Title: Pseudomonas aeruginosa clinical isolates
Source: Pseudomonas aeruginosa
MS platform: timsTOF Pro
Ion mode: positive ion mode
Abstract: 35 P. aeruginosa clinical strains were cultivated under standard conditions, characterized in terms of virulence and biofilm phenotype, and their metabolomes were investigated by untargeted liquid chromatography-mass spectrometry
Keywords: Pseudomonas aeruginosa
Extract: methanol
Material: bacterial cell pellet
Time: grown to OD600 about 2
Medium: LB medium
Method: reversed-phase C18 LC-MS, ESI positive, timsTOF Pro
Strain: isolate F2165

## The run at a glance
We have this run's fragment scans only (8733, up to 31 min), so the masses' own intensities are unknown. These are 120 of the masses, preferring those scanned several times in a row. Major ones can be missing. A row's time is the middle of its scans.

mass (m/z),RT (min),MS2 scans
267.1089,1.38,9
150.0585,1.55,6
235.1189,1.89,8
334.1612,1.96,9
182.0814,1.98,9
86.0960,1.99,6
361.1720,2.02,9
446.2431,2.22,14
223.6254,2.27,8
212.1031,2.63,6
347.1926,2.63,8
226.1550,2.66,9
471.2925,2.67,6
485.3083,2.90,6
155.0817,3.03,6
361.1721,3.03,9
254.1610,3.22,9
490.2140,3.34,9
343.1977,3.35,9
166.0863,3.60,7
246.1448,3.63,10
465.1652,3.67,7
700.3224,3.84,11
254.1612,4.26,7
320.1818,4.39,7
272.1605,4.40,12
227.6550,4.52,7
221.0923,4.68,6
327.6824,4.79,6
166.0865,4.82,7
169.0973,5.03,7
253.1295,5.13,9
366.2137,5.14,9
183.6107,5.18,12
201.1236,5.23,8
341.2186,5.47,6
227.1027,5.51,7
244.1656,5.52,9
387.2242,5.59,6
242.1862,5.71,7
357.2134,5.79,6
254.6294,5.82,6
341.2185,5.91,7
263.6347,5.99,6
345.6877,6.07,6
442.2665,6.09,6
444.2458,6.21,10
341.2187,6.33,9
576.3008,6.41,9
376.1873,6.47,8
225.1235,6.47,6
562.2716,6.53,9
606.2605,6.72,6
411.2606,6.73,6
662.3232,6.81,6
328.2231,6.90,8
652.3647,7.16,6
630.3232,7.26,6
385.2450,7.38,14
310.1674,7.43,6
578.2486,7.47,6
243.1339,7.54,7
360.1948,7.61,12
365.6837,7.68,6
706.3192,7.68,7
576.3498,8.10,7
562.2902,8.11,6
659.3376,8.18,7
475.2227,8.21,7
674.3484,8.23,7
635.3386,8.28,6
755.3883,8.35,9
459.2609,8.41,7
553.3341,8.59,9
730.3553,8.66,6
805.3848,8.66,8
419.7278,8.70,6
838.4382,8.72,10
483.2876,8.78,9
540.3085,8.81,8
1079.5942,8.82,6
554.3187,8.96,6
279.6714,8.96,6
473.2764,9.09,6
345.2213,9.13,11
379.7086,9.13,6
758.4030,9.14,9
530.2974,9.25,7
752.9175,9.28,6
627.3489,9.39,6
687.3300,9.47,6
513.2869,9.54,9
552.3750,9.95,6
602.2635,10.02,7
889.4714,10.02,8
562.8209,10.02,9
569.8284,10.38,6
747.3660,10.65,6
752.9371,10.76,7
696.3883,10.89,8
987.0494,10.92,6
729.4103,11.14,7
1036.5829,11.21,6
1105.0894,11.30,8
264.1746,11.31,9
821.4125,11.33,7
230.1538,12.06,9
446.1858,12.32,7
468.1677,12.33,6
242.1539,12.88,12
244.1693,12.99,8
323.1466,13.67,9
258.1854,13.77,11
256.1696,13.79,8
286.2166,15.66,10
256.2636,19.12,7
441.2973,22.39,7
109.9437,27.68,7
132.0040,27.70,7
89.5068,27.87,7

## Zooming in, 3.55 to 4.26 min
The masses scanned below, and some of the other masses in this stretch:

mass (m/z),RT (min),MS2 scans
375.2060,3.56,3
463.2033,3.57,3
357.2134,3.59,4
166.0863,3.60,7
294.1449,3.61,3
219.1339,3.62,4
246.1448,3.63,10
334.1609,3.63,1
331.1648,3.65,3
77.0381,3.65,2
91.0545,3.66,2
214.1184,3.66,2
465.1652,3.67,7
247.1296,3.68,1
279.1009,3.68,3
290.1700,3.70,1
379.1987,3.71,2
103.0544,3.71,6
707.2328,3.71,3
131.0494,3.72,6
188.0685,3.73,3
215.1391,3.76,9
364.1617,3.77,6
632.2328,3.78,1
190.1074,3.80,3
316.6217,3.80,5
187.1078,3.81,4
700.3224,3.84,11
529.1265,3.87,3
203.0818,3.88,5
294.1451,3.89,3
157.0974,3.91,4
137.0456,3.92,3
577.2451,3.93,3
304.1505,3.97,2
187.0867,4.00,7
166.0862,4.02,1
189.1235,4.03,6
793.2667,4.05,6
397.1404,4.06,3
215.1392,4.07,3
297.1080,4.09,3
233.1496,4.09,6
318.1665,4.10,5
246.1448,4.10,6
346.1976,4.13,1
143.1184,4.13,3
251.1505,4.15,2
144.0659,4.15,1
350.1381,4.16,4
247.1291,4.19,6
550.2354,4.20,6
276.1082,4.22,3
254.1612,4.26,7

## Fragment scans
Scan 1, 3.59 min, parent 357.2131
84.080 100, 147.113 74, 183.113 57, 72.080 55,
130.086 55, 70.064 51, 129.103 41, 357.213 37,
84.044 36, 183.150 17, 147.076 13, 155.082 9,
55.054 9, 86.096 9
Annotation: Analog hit: PyroGlu-Pro-Lys | NCCCCC(NC(=O)C1CCCN1C(=O)C1CCC(=O)N1)C(=O)O | [M+H]+ | delta +2.0157 | +H2. That gives C16H28N4O5 ([M+H]+). Treat the relationship as a lead only.
Annotated peaks: 70.064 = C4H8N+ | 72.080 = C4H10N+ | 84.044 = C4H6NO+ | 84.080 = C5H10N+ | 86.096 = C5H12N+ | 129.103 = C6H13N2O+ | 130.086 = C6H12NO2+ | 147.113 = C6H15N2O2+ | 183.113 = C9H15N2O2+ | 357.213 = C16H29N4O5+ precursor

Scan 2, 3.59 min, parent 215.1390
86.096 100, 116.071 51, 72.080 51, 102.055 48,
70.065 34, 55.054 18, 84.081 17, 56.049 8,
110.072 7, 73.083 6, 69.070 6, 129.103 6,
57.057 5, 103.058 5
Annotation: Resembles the [M+H]+ spectrum of H-Leu-Ile-OH (CCC(C)C(NC(=O)C(N)CC(C)C)C(=O)O, m/z 245.1860); the precursor differs by -C2H6. Likely C10H18N2O3, observed as [M+H]+. The link is tentative.
Annotated peaks: 55.054 = C4H7+ | 56.049 = C3H6N+ | 69.070 = C5H9+ | 70.065 = C4H8N+ | 72.080 = C4H10N+ | 84.081 = C5H10N+ | 86.096 = C5H12N+ | 102.055 = C4H8NO2+ | 116.071 = C5H10NO2+ loss of C5H9NO | 129.103 = C6H13N2O+ loss of C4H6O2

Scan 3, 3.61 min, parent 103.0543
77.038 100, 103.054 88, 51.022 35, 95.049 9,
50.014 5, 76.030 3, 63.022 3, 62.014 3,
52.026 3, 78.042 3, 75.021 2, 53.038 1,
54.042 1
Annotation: The ion is C8H7+. This scan alone may not settle the call. Confidence 0.98.
Annotated peaks: 51.022 = C4H3+ loss of C4H4 | 77.038 = C6H5+ loss of C2H2 | 103.054 = C8H7+ precursor

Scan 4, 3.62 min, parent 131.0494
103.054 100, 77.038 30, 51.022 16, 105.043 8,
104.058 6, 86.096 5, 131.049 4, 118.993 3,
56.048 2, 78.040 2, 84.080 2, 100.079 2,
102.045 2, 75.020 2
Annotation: The ion is C9H7O+. Confidence 0.99.
Possible structures (probability): Cinnamic acid, O=C(O)C=Cc1ccccc1 as [M+H-H2O]+ 0.10 | Indenone, O=C1C=Cc2ccccc21 as [M+H]+ 0.05 | not listed 0.85
Annotated peaks: 51.022 = C4H3+ loss of C5H4O | 77.038 = C6H5+ loss of C3H2O | 103.054 = C8H7+ loss of CO | 131.049 = C9H7O+ precursor

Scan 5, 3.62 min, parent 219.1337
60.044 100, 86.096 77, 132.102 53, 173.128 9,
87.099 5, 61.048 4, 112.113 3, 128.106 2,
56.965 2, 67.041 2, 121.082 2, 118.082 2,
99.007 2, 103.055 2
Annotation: [M+H]+ of Serylleucine (C9H18N2O4); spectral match. CC(C)CC(NC(=O)C(N)CO)C(=O)O No standard was run, so an isomer is possible. (Organic acids and derivatives / Carboxylic acids and derivatives).
Annotated peaks: 60.044 = C2H6NO+ | 86.096 = C5H12N+ | 128.106 = C7H14NO+ loss of C2H5NO3 | 132.102 = C6H14NO2+ loss of C3H5NO2 | 173.128 = C8H17N2O2+ loss of CH2O2

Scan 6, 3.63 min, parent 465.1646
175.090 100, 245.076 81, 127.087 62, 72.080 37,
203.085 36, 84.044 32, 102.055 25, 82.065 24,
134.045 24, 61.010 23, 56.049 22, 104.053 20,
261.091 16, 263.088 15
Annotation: Likely formula C17H28N4O9S ([M+H]+, ion C17H29N4O9S+). Confidence 0.99. Likely class: Polypeptides.
Possible structures for C17H28N4O9S [M+H]+ (probability): CSCCC(NC(=O)C(C)N)C(=O)NC(CCC(=O)O)C(=O)NC(CC(=O)O)C(=O)O (in silico) 0.17 | not listed 0.83
Annotated peaks: 56.049 = C3H6N+ | 61.010 = C2H5S+ | 72.080 = C4H10N+ | 82.065 = C5H8N+ | 84.044 = C4H6NO+ | 102.055 = C4H8NO2+ | 104.053 = C4H10NS+ | 127.087 = C6H11N2O+ | 134.045 = C4H8NO4+ | 175.090 = C7H15N2OS+ | 245.076 = C9H13N2O6+ | 261.091 = C10H17N2O4S+ | 263.088 = C9H15N2O7+

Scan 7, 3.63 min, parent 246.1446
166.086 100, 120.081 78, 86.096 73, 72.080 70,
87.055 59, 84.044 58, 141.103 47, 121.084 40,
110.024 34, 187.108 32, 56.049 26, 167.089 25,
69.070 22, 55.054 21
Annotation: Likely formula C10H19N3O4 ([M+H]+, ion C10H20N3O4+). Confidence 0.99. Likely class: Carboxylic acids and derivatives.
Annotated peaks: 55.054 = C4H7+ | 56.049 = C3H6N+ | 69.070 = C5H9+ | 72.080 = C4H10N+ | 84.044 = C4H6NO+ | 86.096 = C5H12N+ | 87.055 = C3H7N2O+ | 110.024 = C5H4NO2+ | 120.081 = C8H10N+ | 141.103 = C7H13N2O+ | 166.086 = C9H12NO2+ | 187.108 = C8H15N2O3+ loss of C2H5NO

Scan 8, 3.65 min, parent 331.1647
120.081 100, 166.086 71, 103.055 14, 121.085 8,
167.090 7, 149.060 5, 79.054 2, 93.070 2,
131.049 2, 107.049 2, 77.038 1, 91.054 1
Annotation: The ion is C18H23N2O4+. Confidence 1.00. Likely class: Carboxylic acids and derivatives.
Annotated peaks: 103.055 = C8H7+ | 120.081 = C8H10N+ | 149.060 = C9H9O2+ | 166.086 = C9H12NO2+

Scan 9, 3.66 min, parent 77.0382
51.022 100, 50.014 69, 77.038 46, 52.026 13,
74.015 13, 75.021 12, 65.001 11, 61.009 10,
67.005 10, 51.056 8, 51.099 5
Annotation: Ion formula probably C6H5+. This scan alone may not settle the call.

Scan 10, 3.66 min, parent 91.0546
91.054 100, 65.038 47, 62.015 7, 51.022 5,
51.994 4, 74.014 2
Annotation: The ion is C7H7+. Confidence 0.98.
Annotated peaks: 51.022 = C4H3+ loss of C3H4 | 65.038 = C5H5+ loss of C2H2 | 91.054 = C7H7+ precursor

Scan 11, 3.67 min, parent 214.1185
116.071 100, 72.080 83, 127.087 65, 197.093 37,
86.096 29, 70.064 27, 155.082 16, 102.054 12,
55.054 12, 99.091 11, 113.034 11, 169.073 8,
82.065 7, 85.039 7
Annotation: Likely formula C9H15N3O3 ([M+H]+, ion C9H16N3O3+). Confidence 0.85. Likely class: Carboxylic acids and derivatives.
Possible structures for C9H15N3O3 [M+H]+ (probability): 2-[(2S,5S)-3,6-dioxo-5-propan-2-ylpiperazin-2-yl]acetamide, CC(C)C1NC(=O)C(CC(N)=O)NC1=O (in silico) 0.12 | not listed 0.88
Annotated peaks: 55.054 = C4H7+ | 72.080 = C4H10N+ | 82.065 = C5H8N+ | 86.096 = C5H12N+ | 99.091 = C5H11N2+ | 102.054 = C4H8NO2+ | 113.034 = C4H5N2O2+ | 116.071 = C5H10NO2+ loss of C4H6N2O | 127.087 = C6H11N2O+ loss of C3H5NO2 | 155.082 = C7H11N2O2+ loss of C2H5NO | 197.093 = C9H13N2O3+ loss of NH3

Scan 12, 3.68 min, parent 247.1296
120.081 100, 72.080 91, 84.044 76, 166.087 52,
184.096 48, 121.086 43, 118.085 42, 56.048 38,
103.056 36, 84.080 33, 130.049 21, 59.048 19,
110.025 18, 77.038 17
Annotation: Ion formula probably C10H19N2O5+. Confidence 0.82. Likely class: Carboxylic acids and derivatives. This scan alone may not settle the call.
Possible structures for C10H18N2O5 [M+H]+ (probability): gamma-glutamylvaline, CC(C)C(NC(=O)CCC(N)C(=O)O)C(=O)O 0.15 | 2-amino-5-[[(1S)-1-carboxybutyl]amino]-5-oxopentanoic acid, CCCC(NC(=O)CCC(N)C(=O)O)C(=O)O 0.13 | not listed 0.72
Annotated peaks: 72.080 = C4H10N+ | 77.038 = C6H5+ | 84.044 = C4H6NO+ | 118.085 = C5H12NO2+ | 120.081 = C8H10N+ | 166.087 = C9H12NO2+

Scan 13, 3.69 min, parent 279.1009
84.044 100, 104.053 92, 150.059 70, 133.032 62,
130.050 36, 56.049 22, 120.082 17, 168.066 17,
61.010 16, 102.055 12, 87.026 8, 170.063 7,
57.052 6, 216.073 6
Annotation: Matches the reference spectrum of gamma-Glutamylmethionine. Formula C10H18N2O5S, ion [M+H]+, structure CSCCC(N=C(O)CCC(N)C(=O)O)C(=O)O. (Carboxylic acids and derivatives).
Annotated peaks: 56.049 = C3H6N+ | 61.010 = C2H5S+ | 84.044 = C4H6NO+ | 87.026 = C4H7S+ | 102.055 = C4H8NO2+ (*CCC(N)C(=O)O) | 104.053 = C4H10NS+ | 130.050 = C5H8NO3+ | 133.032 = C5H9O2S+ (*C(CCSC)C(=O)O) | 150.059 = C5H12NO2S+ | 168.066 = C8H10NO3+

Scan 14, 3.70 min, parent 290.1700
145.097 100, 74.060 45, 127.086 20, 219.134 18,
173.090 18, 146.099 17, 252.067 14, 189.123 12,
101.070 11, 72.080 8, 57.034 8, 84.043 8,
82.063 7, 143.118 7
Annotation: Likely formula C12H23N3O5 ([M+H]+, ion C12H24N3O5+). Confidence 0.95. Likely class: Carboxylic acids and derivatives.
Possible structures for C12H23N3O5 [M+H]+ (probability): Thr-Ala-Val, CC(NC(=O)C(N)C(C)O)C(=O)NC(C(=O)O)C(C)C 0.52 | not listed 0.48
Annotated peaks: 57.034 = C3H5O+ | 72.080 = C4H10N+ | 74.060 = C3H8NO+ | 101.070 = C4H9N2O+ | 127.086 = C6H11N2O+ | 143.118 = C7H15N2O+ | 145.097 = C6H13N2O2+ | 189.123 = C8H17N2O3+ | 219.134 = C9H19N2O4+ loss of C3H5NO

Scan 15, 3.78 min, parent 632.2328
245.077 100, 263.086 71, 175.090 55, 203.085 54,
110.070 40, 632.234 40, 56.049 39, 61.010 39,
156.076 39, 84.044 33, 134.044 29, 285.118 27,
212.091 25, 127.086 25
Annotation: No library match. Formula: undetermined. By mass alone: 84.044 C4H6NO+. Possible markers: 84.044 (glutamate or glutamine fragment).

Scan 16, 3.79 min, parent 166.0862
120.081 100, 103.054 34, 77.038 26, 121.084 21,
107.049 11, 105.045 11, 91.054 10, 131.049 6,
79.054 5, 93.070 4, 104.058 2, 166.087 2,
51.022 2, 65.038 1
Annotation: Neutral formula C9H11NO2 ([M+H]+); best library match Phenylalanine, SMILES NC(Cc1ccccc1)C(=O)O. Class: Carboxylic acids and derivatives.
Annotated peaks: 77.038 = C6H5+ phenyl | 79.054 = C6H7+ (*c1ccccc1) | 91.054 = C7H7+ benzyl/tropylium | 93.070 = C7H9+ (*Cc1ccccc1) | 103.054 = C8H7+ loss of CH5NO2 | 107.049 = C7H7O+ loss of C2H5NO | 120.081 = C8H10N+ phenylalanine immonium | 166.087 = C9H12NO2+ precursor

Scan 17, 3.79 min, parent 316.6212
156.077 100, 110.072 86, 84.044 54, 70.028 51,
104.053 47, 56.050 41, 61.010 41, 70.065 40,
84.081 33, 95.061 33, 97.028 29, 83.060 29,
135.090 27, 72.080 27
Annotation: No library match. Formula: undetermined. By mass alone: 84.081 C5H10N+, 84.044 C4H6NO+, 83.060 C4H7N2+, 70.065 C4H8N+, 70.028 C3H4NO+, 56.050 C3H6N+. Possible markers: 84.081 (lysine or pipecolate immonium), 84.044 (glutamate or glutamine fragment), 70.065 (proline immonium).

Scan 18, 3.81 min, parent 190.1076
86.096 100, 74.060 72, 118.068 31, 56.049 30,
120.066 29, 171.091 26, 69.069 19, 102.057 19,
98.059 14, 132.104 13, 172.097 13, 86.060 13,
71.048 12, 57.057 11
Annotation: The ion is C8H16NO4+. Confidence 1.00. Likely class: Carboxylic acids and derivatives.
Annotated peaks: 56.049 = C3H6N+ | 69.069 = C5H9+ | 71.048 = C4H7O+ | 74.060 = C3H8NO+ | 86.060 = C4H8NO+ | 86.096 = C5H12N+ | 120.066 = C4H10NO3+ loss of C4H6O | 172.097 = C8H14NO3+ loss of H2O

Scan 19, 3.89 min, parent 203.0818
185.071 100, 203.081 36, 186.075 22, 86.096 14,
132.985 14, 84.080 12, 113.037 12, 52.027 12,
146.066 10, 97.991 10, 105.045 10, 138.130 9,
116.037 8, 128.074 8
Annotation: Tentatively Vasicinone, O=c1c2ccccc2nc2n1CCC2O (C11H10N2O2, [M+H]+).

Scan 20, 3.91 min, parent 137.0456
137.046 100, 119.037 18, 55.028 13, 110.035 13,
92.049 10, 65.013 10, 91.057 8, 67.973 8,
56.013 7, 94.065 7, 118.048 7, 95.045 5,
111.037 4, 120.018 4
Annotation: Likely formula C5H4N4O ([M+H]+, ion C5H5N4O+).

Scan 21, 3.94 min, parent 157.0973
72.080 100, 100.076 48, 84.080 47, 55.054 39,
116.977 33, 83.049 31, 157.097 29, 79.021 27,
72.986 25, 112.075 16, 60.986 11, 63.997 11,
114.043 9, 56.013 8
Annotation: Likely formula C7H12N2O2 ([M+H]+, ion C7H13N2O2+). Confidence 0.97. Likely class: Carboxylic acids and derivatives.
Annotated peaks: 55.054 = C4H7+ | 56.013 = C2H2NO+ | 72.080 = C4H10N+ loss of C3H3NO2 | 83.049 = C5H7O+ loss of C2H6N2O | 84.080 = C5H10N+ loss of C2H3NO2 | 100.076 = C5H10NO+ loss of C2H3NO | 112.075 = C6H10NO+ loss of CH3NO | 157.097 = C7H13N2O2+ precursor

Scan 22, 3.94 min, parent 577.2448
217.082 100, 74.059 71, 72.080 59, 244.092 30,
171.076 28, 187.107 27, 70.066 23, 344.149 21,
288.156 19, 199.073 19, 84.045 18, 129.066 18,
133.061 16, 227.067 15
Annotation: Likely formula C22H36N6O12 ([M+H]+, ion C22H37N6O12+). Confidence 0.83.
Possible structures for C22H36N6O12 [M+H]+ (probability): CC(C)C(NC(=O)C(CC(=O)O)NC(=O)C(N)C(C)O)C(=O)NC(CCC(=O)O)C(=O)NC(CC(N)=O)C(=O)O (in silico) 0.10 | not listed 0.90
Annotated peaks: 70.066 = C4H8N+ | 72.080 = C4H10N+ | 74.059 = C3H8NO+ | 84.045 = C4H6NO+ | 129.066 = C5H9N2O2+ | 133.061 = C4H9N2O3+ | 171.076 = C7H11N2O3+ | 187.107 = C8H15N2O3+ | 199.073 = C9H7N6+ | 217.082 = C8H13N2O5+ | 244.092 = C7H12N6O4+• | 288.156 = C12H22N3O5+ | 344.149 = C19H22NO5+

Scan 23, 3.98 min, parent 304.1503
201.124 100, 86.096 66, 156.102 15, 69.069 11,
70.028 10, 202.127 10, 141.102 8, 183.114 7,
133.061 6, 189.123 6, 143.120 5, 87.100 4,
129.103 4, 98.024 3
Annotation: Likely formula C12H21N3O6 ([M+H]+, ion C12H22N3O6+). Confidence 0.98. Likely class: Polypeptides.
Possible structures for C12H21N3O6 [M+H]+ (probability): Asp-Ile-Gly, CCC(C)C(NC(=O)C(N)CC(=O)O)C(=O)NCC(=O)O 0.50 | not listed 0.50
Annotated peaks: 69.069 = C5H9+ | 70.028 = C3H4NO+ | 86.096 = C5H12N+ | 129.103 = C6H13N2O+ | 133.061 = C4H9N2O3+ | 141.102 = C7H13N2O+ | 156.102 = C8H14NO2+ | 183.114 = C9H15N2O2+ | 189.123 = C8H17N2O3+ | 201.124 = C9H17N2O3+

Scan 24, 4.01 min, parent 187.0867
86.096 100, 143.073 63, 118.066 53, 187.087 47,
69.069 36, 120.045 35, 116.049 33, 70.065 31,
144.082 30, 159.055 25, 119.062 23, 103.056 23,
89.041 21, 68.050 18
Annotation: Ion formula probably C11H11N2O+. This scan alone may not settle the call.

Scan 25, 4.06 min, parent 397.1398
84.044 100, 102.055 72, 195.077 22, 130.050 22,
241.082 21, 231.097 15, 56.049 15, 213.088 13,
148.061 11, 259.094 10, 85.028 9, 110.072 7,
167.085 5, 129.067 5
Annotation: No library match. Formula: undetermined. By mass alone: 130.050 C5H8NO3+, 102.055 C4H8NO2+, 84.044 C4H6NO+, 56.049 C3H6N+. Possible markers: 84.044 (glutamate or glutamine fragment).

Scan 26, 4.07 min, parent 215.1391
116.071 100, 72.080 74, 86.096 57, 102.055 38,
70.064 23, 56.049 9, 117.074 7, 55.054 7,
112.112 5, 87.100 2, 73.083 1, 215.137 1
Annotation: [M+H]+ of C10H18N2O3; probably Valylproline, CC(C)C(N)C(=O)N1CCCC1C(=O)O or a near isomer. Confidence 0.74. Likely class: Carboxylic acids and derivatives.
Annotated peaks: 55.054 = C4H7+ | 56.049 = C3H6N+ | 70.064 = C4H8N+ | 72.080 = C4H10N+ | 86.096 = C5H12N+ | 102.055 = C4H8NO2+ | 112.112 = C7H14N+ | 116.071 = C5H10NO2+ loss of C5H9NO | 215.137 = C10H19N2O3+ precursor

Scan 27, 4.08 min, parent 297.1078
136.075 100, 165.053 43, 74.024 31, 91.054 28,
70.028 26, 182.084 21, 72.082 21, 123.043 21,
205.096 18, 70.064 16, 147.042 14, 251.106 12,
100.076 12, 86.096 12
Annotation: Likely formula C13H16N2O6 ([M+H]+, ion C13H17N2O6+). Confidence 0.94. Likely class: Carboxylic acids and derivatives.
Possible structures for C13H16N2O6 [M+H]+ (probability): Aspartyltyrosine, NC(CC(=O)O)C(=O)NC(Cc1ccc(O)cc1)C(=O)O 0.33 | NC(CC(=O)NC(Cc1ccc(O)cc1)C(=O)O)C(=O)O 0.11 | not listed 0.56
Annotated peaks: 70.028 = C3H4NO+ | 70.064 = C4H8N+ | 74.024 = C2H4NO2+ | 86.096 = C5H12N+ | 91.054 = C7H7+ | 100.076 = C5H10NO+ | 123.043 = C7H7O2+ | 136.075 = C8H10NO+ | 182.084 = C12H10N2+•

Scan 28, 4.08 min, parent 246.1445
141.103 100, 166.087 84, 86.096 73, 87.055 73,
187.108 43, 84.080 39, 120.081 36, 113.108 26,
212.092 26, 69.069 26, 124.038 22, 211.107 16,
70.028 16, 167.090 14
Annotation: Likely formula C10H19N3O4 ([M+H]+, ion C10H20N3O4+). Confidence 0.96. Likely class: Carboxylic acids and derivatives.
Possible structures for C10H19N3O4 [M+H]+ (probability): Asparaginyl-Isoleucine, CCC(C)C(NC(=O)C(N)CC(N)=O)C(=O)O 0.08 | Asn-Leu, CC(C)CC(NC(=O)C(N)CC(N)=O)C(=O)O 0.06 | not listed 0.86
Annotated peaks: 69.069 = C5H9+ | 84.080 = C5H10N+ | 86.096 = C5H12N+ | 87.055 = C3H7N2O+ | 113.108 = C6H13N2+ | 120.081 = C8H10N+ | 141.103 = C7H13N2O+ | 166.087 = C9H12NO2+ | 187.108 = C8H15N2O3+ loss of C2H5NO

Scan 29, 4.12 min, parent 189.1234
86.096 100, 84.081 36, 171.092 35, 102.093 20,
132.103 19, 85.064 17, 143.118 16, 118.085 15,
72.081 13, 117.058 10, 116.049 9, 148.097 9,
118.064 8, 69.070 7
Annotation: Likely formula C8H16N2O3 ([M+H]+, ion C8H17N2O3+). Confidence 0.94. Likely class: Carboxylic acids and derivatives.
Possible structures for C8H16N2O3 [M+H]+ (probability): Gly-Ile, CCC(C)C(NC(=O)CN)C(=O)O 0.14 | not listed 0.86
Annotated peaks: 69.070 = C5H9+ | 72.081 = C4H10N+ | 84.081 = C5H10N+ | 85.064 = C5H9O+ | 86.096 = C5H12N+ | 118.064 = C8H8N+ | 132.103 = C6H14NO2+ loss of C2H3NO | 143.118 = C7H15N2O+ loss of CH2O2 | 148.097 = C6H14NO3+ loss of C2H3N

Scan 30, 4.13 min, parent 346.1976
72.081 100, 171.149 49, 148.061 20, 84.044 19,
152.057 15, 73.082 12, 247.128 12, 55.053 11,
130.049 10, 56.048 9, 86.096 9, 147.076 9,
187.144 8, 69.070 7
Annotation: Likely formula C15H27N3O6 ([M+H]+, ion C15H28N3O6+). Confidence 1.00.
Possible structures for C15H27N3O6 [M+H]+ (probability): Val-Val-Glu, CC(C)C(N)C(=O)NC(C(=O)NC(CCC(=O)O)C(=O)O)C(C)C 0.43 | Val-Glu-Val, CC(C)C(N)C(=O)NC(CCC(=O)O)C(=O)NC(C(=O)O)C(C)C 0.04 | not listed 0.53
Annotated peaks: 69.070 = C5H9+ | 72.081 = C4H10N+ | 84.044 = C4H6NO+ | 86.096 = C5H12N+ | 130.049 = C5H8NO3+ | 147.076 = C5H11N2O3+ | 148.061 = C5H10NO4+ | 152.057 = C7H8N2O2+• | 171.149 = C9H19N2O+ | 187.144 = C9H19N2O2+ | 247.128 = C10H19N2O5+ loss of C5H9NO

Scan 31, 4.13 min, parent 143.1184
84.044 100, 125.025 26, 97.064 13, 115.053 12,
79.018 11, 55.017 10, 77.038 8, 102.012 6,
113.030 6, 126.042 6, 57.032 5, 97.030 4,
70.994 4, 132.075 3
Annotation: The ion is C7H15N2O+. Possibly formed in the source. Confidence 1.00.
Annotated peaks: 55.017 = C3H3O+ loss of C4H12N2 | 77.038 = C6H5+ | 84.044 = C4H6NO+ loss of C3H9N

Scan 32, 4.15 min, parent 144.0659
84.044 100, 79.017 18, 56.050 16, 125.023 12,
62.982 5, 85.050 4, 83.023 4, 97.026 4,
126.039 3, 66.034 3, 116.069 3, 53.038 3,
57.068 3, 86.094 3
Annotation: Ion formula probably C6H10NO3+. Possibly formed in the source. Confidence 0.53.
Annotated peaks: 56.050 = C3H6N+ loss of C3H4O3 | 84.044 = C4H6NO+ loss of C2H4O2

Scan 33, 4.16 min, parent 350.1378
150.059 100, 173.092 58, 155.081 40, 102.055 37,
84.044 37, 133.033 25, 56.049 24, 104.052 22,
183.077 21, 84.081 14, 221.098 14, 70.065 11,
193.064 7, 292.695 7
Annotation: Tentatively Glu-Ala-Met, CSCCC(NC(=O)C(C)NC(=O)C(N)CCC(=O)O)C(=O)O or a related isomer (C13H23N3O6S, [M+H]+). Confidence 0.62. Likely class: Polypeptides.
Annotated peaks: 56.049 = C3H6N+ | 70.065 = C4H8N+ | 84.044 = C4H6NO+ | 84.081 = C5H10N+ | 102.055 = C4H8NO2+ | 104.052 = C4H10NS+ | 133.033 = C5H9O2S+ | 150.059 = C5H12NO2S+ | 173.092 = C7H13N2O3+ | 183.077 = C8H11N2O3+ | 193.064 = C6H13N2O3S+ | 221.098 = C11H15N3S+•

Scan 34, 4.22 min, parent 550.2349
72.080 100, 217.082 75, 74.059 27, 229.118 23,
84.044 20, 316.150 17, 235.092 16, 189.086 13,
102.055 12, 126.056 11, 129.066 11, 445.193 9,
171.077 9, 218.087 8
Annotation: Likely formula C21H35N5O12 ([M+H]+, ion C21H36N5O12+). Confidence 0.99. Likely class: Carboxylic acids and derivatives.
Possible structures for C21H35N5O12 [M+H]+ (probability): CC(C)C(NC(=O)C(CC(=O)O)NC(=O)C(N)C(C)O)C(=O)NC(CCC(=O)O)C(=O)NC(CO)C(=O)O (in silico) 0.13 | not listed 0.87
Annotated peaks: 72.080 = C4H10N+ | 74.059 = C3H8NO+ | 84.044 = C4H6NO+ | 102.055 = C4H8NO2+ | 129.066 = C5H9N2O2+ | 171.077 = C7H11N2O3+ | 217.082 = C8H13N2O5+ | 229.118 = C10H17N2O4+ | 316.150 = C13H22N3O6+ | 445.193 = C18H29N4O9+

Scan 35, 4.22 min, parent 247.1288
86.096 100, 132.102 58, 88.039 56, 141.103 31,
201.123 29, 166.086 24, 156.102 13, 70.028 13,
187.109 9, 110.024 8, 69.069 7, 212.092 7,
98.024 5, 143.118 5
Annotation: Likely formula C10H18N2O5 ([M+H]+, ion C10H19N2O5+). Confidence 0.97. Likely class: Carboxylic acids and derivatives.
Possible structures for C10H18N2O5 [M+H]+ (probability): Asp-Ile, CCC(C)C(NC(=O)C(N)CC(=O)O)C(=O)O 0.23 | aspartylleucine, CC(C)CC(NC(=O)C(N)CC(=O)O)C(=O)O 0.15 | not listed 0.62
Annotated peaks: 69.069 = C5H9+ | 70.028 = C3H4NO+ | 86.096 = C5H12N+ | 88.039 = C3H6NO2+ | 98.024 = C4H4NO2+ | 110.024 = C5H4NO2+ | 132.102 = C6H14NO2+ | 141.103 = C7H13N2O+ | 143.118 = C7H15N2O+ | 156.102 = C8H14NO2+ loss of C2H5NO3 | 166.086 = C9H12NO2+ | 187.109 = C8H15N2O3+ loss of C2H4O2 | 201.123 = C9H17N2O3+ loss of CH2O2 | 212.092 = C10H14NO4+ loss of H2O + NH3

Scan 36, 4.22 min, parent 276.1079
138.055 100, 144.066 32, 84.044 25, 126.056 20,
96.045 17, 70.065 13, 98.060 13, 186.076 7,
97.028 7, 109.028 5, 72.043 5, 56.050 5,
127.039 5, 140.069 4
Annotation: The ion is C11H18NO7+. Confidence 1.00. Likely class: Organooxygen compounds.
Annotated peaks: 56.050 = C3H6N+ | 70.065 = C4H8N+ | 84.044 = C4H6NO+ | 96.045 = C5H6NO+ | 97.028 = C5H5O2+ | 98.060 = C5H8NO+ | 109.028 = C6H5O2+ | 126.056 = C6H8NO2+ | 127.039 = C6H7O3+ | 138.055 = C7H8NO2+ | 144.066 = C6H10NO3+ | 186.076 = C8H12NO4+ loss of C3H6O3

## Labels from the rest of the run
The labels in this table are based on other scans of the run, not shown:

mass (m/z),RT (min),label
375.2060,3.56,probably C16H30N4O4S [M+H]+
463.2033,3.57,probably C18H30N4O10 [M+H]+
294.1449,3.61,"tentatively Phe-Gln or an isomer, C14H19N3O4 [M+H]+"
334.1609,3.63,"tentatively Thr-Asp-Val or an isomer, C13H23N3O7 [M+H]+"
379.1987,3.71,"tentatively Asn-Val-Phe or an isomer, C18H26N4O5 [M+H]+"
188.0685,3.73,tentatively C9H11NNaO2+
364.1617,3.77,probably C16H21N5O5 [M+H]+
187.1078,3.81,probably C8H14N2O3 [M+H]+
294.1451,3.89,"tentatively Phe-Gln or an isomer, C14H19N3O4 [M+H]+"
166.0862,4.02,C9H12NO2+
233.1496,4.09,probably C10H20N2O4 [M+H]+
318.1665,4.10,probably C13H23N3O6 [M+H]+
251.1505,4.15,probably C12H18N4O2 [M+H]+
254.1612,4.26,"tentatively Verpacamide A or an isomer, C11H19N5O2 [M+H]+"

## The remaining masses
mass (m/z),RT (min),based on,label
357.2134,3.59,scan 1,probably C16H28N4O5 [M+H]+
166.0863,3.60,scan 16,"putatively Phenylalanine, C9H11NO2 [M+H]+"
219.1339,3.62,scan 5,"putatively Serylleucine or an isomer, C9H18N2O4 [M+H]+"
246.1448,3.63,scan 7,probably C10H19N3O4 [M+H]+
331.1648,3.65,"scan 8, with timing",probably [2M+H]+ of the molecule that gives 166.0863 (putatively Phenylalanine)
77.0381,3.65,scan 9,tentatively C6H5+
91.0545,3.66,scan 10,C7H7+
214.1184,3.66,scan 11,probably C9H15N3O3 [M+H]+
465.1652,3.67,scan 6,probably C17H28N4O9S [M+H]+
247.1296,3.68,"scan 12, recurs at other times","tentatively C10H19N2O5+ (perhaps background, or a peak's tail)"
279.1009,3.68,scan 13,"putatively gamma-Glutamylmethionine, C10H18N2O5S [M+H]+"
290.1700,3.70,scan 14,probably C12H23N3O5 [M+H]+
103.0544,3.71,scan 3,probably C8H7+
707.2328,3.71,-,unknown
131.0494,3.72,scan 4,C9H7O+
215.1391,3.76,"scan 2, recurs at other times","probably C10H18N2O3 [M+H]+ (perhaps background, or a peak's tail)"
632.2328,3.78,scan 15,unknown
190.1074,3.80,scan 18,C8H16NO4+
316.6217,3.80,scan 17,unknown
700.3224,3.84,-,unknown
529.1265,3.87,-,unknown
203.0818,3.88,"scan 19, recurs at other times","tentatively Vasicinone, C11H10N2O2 [M+H]+ (perhaps background, or a peak's tail)"
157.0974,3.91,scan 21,probably C7H12N2O2 [M+H]+
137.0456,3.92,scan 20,probably C5H4N4O [M+H]+
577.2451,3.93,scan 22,probably C22H36N6O12 [M+H]+
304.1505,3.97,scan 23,probably C12H21N3O6 [M+H]+
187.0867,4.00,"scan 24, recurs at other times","tentatively C11H11N2O+ (perhaps background, or a peak's tail)"
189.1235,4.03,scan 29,probably C8H16N2O3 [M+H]+
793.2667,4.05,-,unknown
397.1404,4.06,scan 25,unknown
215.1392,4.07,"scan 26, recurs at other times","likely Valylproline or an isomer, C10H18N2O3 [M+H]+ (perhaps background, or a peak's tail)"
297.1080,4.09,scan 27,probably C13H16N2O6 [M+H]+
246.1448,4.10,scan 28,probably C10H19N3O4 [M+H]+
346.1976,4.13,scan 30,probably C15H27N3O6 [M+H]+
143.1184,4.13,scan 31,C7H15N2O+
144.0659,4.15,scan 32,tentatively C6H10NO3+
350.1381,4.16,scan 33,"tentatively Glu-Ala-Met or an isomer, C13H23N3O6S [M+H]+"
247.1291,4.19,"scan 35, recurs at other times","probably C10H18N2O5 [M+H]+ (perhaps background, or a peak's tail)"
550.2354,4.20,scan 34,probably C21H35N5O12 [M+H]+
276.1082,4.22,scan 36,C11H18NO7+

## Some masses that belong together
- At 3.60 min, 2 masses probably come from one molecule, putatively Phenylalanine (C9H11NO2): 166.0863 [M+H]+ and 331.1648 [2M+H]+.